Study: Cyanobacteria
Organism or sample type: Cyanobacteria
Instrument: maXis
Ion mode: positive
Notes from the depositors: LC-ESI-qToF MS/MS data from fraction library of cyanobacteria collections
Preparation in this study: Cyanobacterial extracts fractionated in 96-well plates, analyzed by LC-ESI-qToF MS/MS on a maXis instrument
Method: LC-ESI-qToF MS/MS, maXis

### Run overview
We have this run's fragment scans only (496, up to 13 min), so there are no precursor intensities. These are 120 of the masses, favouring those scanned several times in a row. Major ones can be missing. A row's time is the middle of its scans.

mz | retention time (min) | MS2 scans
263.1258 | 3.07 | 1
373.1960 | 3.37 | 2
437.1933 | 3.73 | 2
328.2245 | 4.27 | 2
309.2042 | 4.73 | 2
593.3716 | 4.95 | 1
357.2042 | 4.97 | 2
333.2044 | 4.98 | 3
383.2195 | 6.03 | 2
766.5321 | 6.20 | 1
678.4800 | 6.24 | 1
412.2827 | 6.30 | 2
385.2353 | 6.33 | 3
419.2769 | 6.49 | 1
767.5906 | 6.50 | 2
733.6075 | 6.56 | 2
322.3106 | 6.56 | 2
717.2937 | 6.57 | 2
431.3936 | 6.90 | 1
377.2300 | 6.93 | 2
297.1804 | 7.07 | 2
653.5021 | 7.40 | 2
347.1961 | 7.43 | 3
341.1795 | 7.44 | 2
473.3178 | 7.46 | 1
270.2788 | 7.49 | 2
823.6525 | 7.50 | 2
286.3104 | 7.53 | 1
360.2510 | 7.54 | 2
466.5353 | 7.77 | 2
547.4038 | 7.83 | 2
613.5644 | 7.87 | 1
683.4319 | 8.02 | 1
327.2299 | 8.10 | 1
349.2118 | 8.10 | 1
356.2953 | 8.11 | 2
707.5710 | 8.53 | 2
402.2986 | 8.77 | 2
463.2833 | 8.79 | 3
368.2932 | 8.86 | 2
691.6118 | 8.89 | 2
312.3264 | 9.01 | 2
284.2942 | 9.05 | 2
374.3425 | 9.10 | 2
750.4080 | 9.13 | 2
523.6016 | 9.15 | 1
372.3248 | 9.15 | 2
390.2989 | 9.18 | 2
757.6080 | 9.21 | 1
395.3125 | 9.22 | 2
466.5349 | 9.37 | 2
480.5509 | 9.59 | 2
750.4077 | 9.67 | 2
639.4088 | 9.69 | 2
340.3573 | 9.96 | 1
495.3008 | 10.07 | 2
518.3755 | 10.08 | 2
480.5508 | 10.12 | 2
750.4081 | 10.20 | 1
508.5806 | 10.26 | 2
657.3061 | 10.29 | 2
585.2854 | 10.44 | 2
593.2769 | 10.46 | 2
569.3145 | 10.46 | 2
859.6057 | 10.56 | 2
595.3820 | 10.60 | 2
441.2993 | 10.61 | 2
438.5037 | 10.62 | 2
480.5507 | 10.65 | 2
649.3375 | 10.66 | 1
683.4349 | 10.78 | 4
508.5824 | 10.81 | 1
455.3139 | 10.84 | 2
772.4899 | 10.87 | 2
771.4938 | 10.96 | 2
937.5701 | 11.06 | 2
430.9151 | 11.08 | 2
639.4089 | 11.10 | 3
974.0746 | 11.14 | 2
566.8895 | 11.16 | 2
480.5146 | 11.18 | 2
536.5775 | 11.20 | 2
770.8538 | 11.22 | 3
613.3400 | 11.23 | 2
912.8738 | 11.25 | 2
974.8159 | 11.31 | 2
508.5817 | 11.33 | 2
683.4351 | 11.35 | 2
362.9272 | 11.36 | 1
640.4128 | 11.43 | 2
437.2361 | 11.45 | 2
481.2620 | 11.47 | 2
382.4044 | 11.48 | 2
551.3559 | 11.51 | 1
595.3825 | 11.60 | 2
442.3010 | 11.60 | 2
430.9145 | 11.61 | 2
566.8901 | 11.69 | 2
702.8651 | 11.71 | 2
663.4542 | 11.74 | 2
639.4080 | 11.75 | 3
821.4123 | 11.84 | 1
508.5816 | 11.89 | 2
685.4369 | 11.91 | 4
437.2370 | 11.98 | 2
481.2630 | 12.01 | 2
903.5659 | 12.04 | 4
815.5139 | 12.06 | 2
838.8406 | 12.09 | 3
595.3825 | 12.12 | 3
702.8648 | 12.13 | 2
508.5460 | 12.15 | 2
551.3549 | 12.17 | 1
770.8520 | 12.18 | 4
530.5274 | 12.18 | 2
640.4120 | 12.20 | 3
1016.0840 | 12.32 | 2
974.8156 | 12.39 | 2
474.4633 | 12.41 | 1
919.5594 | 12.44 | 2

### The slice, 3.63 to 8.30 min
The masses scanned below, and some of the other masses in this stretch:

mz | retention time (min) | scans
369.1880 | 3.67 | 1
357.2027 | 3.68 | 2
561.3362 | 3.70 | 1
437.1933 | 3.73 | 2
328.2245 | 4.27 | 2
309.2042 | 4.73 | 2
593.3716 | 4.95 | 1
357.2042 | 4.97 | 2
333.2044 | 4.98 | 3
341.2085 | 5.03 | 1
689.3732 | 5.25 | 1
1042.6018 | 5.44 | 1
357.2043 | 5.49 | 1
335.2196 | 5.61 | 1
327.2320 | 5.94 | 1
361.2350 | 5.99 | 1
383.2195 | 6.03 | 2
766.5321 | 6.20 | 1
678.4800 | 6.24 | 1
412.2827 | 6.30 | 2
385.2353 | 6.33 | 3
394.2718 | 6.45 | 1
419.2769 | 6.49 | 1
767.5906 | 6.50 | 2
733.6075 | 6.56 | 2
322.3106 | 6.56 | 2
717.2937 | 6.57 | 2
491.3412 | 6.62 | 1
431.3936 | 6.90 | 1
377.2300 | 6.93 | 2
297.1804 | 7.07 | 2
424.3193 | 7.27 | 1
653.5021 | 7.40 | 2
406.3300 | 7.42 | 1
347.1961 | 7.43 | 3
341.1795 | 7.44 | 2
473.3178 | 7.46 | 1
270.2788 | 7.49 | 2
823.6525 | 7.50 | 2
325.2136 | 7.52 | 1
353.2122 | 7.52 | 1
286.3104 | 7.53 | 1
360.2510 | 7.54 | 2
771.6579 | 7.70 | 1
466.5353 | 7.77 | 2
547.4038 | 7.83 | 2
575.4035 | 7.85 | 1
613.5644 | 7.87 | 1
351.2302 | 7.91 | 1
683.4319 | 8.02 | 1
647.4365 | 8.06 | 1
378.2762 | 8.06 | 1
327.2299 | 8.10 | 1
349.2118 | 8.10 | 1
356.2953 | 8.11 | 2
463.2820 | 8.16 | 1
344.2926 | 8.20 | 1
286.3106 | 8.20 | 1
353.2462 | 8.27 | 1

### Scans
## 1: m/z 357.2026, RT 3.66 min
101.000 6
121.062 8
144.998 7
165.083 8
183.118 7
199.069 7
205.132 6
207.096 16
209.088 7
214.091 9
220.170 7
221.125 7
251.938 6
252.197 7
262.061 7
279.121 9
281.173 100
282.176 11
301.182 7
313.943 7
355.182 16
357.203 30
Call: Ion formula probably C20H30NaO4+. This scan alone may not settle the call.
Peak formulas, by exact mass:
  121.062 C6H10NaO+
  183.118 C14H15+
  301.182 C19H25O3+
  357.203 C20H30NaO4+ precursor

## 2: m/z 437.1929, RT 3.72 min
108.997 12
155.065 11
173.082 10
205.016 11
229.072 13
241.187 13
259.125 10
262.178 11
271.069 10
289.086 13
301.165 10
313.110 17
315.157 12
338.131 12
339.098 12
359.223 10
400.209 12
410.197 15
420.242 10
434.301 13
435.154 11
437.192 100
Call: Ion formula probably C24H30NaO6+. This ion alone may not settle the call.

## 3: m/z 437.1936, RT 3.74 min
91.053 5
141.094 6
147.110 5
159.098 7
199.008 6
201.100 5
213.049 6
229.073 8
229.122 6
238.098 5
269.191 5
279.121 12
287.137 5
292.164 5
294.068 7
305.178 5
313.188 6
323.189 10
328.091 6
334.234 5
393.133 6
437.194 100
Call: Ion formula probably C24H30NaO6+. This ion alone may not settle the call.

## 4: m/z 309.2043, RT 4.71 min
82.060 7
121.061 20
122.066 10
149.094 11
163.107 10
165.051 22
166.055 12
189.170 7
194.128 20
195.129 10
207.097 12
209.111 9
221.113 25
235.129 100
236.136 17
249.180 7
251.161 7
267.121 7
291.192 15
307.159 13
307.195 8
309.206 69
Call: C16H30NaO4+; most likely C16H30O4 as [M+Na]+. No structure assigned. This scan alone may not settle the call.
Peak formulas, by exact mass:
  121.061 C6H10NaO+ loss of C10H20O3
  165.051 C7H10NaO3+ loss of C9H20O
  207.097 C10H16NaO3+ loss of C6H14O
  221.113 C11H18NaO3+ loss of C5H12O
  235.129 C12H20NaO3+ loss of C4H10O
  249.180 C14H26NaO2+ loss of C2H4O2
  291.192 C16H28NaO3+ loss of H2O
  309.206 C16H30NaO4+ precursor

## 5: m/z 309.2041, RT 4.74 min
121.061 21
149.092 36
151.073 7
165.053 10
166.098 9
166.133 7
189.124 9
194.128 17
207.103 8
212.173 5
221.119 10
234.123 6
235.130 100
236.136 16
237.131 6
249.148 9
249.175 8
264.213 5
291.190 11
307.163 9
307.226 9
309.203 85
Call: C16H30NaO4+; most likely C16H30O4 as [M+Na]+. No structure assigned. This scan alone may not settle the call.
Peak formulas, by exact mass:
  121.061 C6H10NaO+ loss of C10H20O3
  149.092 C8H14NaO+ loss of C8H16O3
  151.073 C7H12NaO2+ loss of C9H18O2
  189.124 C11H18NaO+ loss of C5H12O3
  235.130 C12H20NaO3+ loss of C4H10O
  249.148 C13H22NaO3+ loss of C3H8O
  291.190 C16H28NaO3+ loss of H2O
  309.203 C16H30NaO4+ precursor

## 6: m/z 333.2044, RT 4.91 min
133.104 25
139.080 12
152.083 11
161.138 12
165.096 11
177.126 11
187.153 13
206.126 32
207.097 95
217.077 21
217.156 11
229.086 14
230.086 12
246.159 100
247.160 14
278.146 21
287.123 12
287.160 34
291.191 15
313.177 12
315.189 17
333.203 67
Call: C18H30NaO4+; most likely C18H30O4 as [M+Na]+. No structure assigned. This scan alone may not settle the call.
Peak formulas, by exact mass:
  207.097 C10H16NaO3+ loss of C8H14O
  217.156 C13H22NaO+ loss of C5H8O3
  287.160 C16H24NaO3+ loss of C2H6O
  291.191 C16H28NaO3+ loss of C2H2O
  315.189 C18H28NaO3+ loss of H2O
  333.203 C18H30NaO4+ precursor

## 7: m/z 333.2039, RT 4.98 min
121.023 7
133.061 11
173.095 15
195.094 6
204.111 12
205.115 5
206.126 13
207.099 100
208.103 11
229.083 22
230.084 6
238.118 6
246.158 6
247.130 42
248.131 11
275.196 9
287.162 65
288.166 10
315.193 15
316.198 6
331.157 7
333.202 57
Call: C18H30NaO4+; most likely C18H30O4 as [M+Na]+. No structure assigned.
Peak formulas, by exact mass:
  133.061 C7H10NaO+
  247.130 C13H20NaO3+ loss of C5H10O
  275.196 C16H28NaO2+ loss of C2H2O2
  287.162 C16H24NaO3+ loss of C2H6O
  315.193 C18H28NaO3+ loss of H2O
  333.202 C18H30NaO4+ precursor

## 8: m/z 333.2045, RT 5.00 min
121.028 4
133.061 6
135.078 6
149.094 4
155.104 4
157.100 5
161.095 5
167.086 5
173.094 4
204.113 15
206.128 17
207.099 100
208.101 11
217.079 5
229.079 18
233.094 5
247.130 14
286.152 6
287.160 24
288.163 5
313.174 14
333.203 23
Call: C18H30NaO4+; most likely C18H30O4 as [M+Na]+. No structure assigned. This scan alone may not settle the call.
Peak formulas, by exact mass:
  133.061 C7H10NaO+
  135.078 C7H12NaO+ loss of C11H18O3
  155.104 C7H16NaO2+ loss of C11H14O2
  167.086 C13H11+
  173.094 C10H14NaO+ loss of C8H16O3
  287.160 C16H24NaO3+ loss of C2H6O
  333.203 C18H30NaO4+ precursor

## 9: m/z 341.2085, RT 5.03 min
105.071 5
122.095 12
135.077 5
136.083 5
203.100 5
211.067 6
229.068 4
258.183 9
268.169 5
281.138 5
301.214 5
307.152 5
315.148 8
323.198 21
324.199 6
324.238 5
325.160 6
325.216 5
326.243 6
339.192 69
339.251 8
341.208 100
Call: Ion formula probably C20H30NaO3+. This ion alone may not settle the call.

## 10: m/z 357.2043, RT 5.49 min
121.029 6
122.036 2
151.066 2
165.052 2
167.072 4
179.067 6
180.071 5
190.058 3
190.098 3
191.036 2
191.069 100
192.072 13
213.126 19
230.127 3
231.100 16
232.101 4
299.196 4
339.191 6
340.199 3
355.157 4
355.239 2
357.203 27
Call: Ion formula probably C20H30NaO4+. This ion alone may not settle the call.
Peak formulas, by exact mass:
  121.029 C7H5O2+
  179.067 C8H12NaO3+ loss of C12H18O
  299.196 C18H28NaO2+ loss of C2H2O2
  339.191 C20H28NaO3+ loss of H2O
  357.203 C20H30NaO4+ precursor

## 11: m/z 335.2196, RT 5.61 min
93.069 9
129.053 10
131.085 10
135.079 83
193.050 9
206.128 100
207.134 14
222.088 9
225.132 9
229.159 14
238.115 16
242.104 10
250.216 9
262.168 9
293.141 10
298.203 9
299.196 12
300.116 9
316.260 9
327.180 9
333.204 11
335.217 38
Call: Ion formula probably C20H31O4+. This scan alone may not settle the call.
Peak formulas, by exact mass:
  93.069 C7H9+
  129.053 C6H9O3+
  131.085 C10H11+
  135.079 C9H11O+
  193.050 C10H9O4+ loss of C10H22
  229.159 C16H21O+ loss of C4H10O3
  335.217 C20H31O4+ precursor

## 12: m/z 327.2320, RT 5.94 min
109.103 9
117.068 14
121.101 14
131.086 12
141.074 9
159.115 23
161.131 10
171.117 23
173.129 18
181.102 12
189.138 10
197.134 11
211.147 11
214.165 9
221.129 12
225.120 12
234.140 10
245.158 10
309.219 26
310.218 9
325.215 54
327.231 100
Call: Composition C22H31O2+; not identified further.

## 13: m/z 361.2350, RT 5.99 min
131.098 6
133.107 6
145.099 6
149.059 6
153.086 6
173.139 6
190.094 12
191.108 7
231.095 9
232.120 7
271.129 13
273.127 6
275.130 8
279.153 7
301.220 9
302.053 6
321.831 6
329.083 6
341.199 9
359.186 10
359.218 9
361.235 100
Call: Ion formula probably C22H33O4+. This scan alone may not settle the call.

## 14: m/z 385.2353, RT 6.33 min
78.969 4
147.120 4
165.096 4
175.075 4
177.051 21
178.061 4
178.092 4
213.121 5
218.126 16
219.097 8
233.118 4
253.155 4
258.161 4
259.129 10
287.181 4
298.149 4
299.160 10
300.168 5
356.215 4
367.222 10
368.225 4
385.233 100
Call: Ion formula probably C24H33O4+. This scan alone may not settle the call.

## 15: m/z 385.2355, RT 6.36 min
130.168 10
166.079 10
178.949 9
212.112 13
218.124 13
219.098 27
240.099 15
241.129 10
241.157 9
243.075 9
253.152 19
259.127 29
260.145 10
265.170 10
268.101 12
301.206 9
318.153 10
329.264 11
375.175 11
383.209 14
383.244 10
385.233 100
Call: Ion formula probably C24H33O4+. This scan alone may not settle the call. Much of the strong signal is not assigned to this ion.

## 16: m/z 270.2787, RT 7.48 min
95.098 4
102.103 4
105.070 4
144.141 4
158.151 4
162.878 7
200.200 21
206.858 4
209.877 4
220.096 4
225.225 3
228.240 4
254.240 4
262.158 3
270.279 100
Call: Ion formula probably C17H36NO+.

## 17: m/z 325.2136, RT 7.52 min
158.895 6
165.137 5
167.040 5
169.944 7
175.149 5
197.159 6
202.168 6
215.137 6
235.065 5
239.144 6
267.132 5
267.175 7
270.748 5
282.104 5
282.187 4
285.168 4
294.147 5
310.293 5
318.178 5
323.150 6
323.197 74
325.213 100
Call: Composition C20H30NaO2+; not identified further. This ion alone may not settle the call.

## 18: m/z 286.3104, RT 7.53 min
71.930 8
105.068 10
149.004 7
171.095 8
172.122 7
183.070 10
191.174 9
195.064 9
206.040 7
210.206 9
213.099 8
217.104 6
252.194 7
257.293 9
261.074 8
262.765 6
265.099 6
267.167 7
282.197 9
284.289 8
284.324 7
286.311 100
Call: Ion formula probably C18H40NO+. This scan alone may not settle the call.

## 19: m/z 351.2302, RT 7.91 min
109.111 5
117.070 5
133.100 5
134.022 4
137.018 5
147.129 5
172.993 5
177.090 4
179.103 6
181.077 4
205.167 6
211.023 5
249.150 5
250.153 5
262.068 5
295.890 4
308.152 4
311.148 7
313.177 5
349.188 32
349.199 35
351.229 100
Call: Composition C22H32NaO2+; not identified further. This ion alone may not settle the call.

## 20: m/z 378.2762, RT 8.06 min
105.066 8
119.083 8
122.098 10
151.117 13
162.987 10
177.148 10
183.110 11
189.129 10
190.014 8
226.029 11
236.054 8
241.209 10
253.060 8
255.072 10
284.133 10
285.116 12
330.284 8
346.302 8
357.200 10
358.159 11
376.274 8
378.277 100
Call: Composition C24H37NNaO+; not identified further. This ion alone may not settle the call.

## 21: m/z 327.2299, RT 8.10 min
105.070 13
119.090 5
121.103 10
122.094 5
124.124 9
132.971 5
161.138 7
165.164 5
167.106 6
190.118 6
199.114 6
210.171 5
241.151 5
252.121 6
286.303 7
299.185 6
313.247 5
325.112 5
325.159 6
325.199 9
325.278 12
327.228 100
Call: Composition C20H32NaO2+; not identified further. This ion alone may not settle the call.

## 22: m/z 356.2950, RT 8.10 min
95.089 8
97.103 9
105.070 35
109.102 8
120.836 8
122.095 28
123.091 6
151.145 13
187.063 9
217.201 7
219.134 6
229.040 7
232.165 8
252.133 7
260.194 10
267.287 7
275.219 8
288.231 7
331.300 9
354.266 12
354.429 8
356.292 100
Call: Composition C24H38NO+; not identified further.

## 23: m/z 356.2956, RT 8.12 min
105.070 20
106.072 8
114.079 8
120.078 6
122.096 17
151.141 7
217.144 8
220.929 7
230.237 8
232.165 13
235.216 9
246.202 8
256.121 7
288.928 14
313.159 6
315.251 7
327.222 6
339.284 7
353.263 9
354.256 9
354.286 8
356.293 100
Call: Composition C24H38NO+; not identified further. This scan alone may not settle the call.

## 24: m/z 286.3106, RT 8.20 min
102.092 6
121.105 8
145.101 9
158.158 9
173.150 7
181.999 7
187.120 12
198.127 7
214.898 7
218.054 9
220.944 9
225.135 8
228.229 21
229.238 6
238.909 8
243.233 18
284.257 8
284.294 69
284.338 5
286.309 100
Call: Ion formula probably C18H40NO+. This scan alone may not settle the call.

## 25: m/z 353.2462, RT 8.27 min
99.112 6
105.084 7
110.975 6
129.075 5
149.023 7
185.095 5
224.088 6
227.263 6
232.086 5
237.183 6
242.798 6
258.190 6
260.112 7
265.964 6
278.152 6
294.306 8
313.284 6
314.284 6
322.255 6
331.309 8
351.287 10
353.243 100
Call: Ion formula probably C22H34NaO2+. This ion alone may not settle the call.

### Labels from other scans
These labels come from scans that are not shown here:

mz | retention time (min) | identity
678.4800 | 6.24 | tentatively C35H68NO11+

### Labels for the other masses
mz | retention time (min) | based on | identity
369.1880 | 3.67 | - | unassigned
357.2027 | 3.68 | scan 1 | tentatively C20H30NaO4+
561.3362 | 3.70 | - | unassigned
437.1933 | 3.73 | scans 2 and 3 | tentatively C24H30NaO6+
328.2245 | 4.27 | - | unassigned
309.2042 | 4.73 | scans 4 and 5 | probably C16H30O4 [M+Na]+
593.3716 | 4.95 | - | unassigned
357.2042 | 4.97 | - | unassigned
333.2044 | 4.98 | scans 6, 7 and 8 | probably C18H30O4 [M+Na]+
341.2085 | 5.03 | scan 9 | tentatively C20H30NaO3+
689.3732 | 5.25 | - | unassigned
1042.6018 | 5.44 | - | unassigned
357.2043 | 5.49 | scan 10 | tentatively C20H30NaO4+
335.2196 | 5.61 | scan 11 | tentatively C20H31O4+
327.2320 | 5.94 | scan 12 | probably C22H31O2+
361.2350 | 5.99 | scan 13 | tentatively C22H33O4+
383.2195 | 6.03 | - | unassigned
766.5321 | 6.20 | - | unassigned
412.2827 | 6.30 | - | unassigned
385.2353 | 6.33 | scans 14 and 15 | tentatively C24H33O4+
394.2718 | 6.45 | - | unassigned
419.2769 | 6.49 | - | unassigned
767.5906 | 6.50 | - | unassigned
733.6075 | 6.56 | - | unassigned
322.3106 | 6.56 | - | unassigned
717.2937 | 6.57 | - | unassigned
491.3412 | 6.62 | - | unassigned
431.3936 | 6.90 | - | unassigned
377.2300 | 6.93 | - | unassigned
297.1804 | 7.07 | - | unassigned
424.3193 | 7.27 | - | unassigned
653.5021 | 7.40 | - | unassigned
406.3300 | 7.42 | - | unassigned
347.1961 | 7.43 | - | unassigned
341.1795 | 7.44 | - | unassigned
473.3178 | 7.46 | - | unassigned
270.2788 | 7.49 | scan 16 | tentatively C17H36NO+
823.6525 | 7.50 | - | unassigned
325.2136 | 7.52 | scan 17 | probably C20H30NaO2+
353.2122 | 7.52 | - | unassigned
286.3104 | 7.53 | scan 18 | tentatively C18H40NO+
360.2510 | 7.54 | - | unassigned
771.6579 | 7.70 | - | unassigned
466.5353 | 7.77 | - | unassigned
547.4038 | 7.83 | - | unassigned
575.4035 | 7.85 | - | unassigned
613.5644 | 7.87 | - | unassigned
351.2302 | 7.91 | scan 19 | probably C22H32NaO2+
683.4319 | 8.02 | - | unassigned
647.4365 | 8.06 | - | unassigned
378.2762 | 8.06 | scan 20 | probably C24H37NNaO+
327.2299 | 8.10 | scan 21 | probably C20H32NaO2+
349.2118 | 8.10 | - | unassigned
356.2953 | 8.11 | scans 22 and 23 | probably C24H38NO+
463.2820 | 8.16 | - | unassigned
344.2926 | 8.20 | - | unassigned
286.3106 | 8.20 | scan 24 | tentatively C18H40NO+
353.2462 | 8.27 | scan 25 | tentatively C22H34NaO2+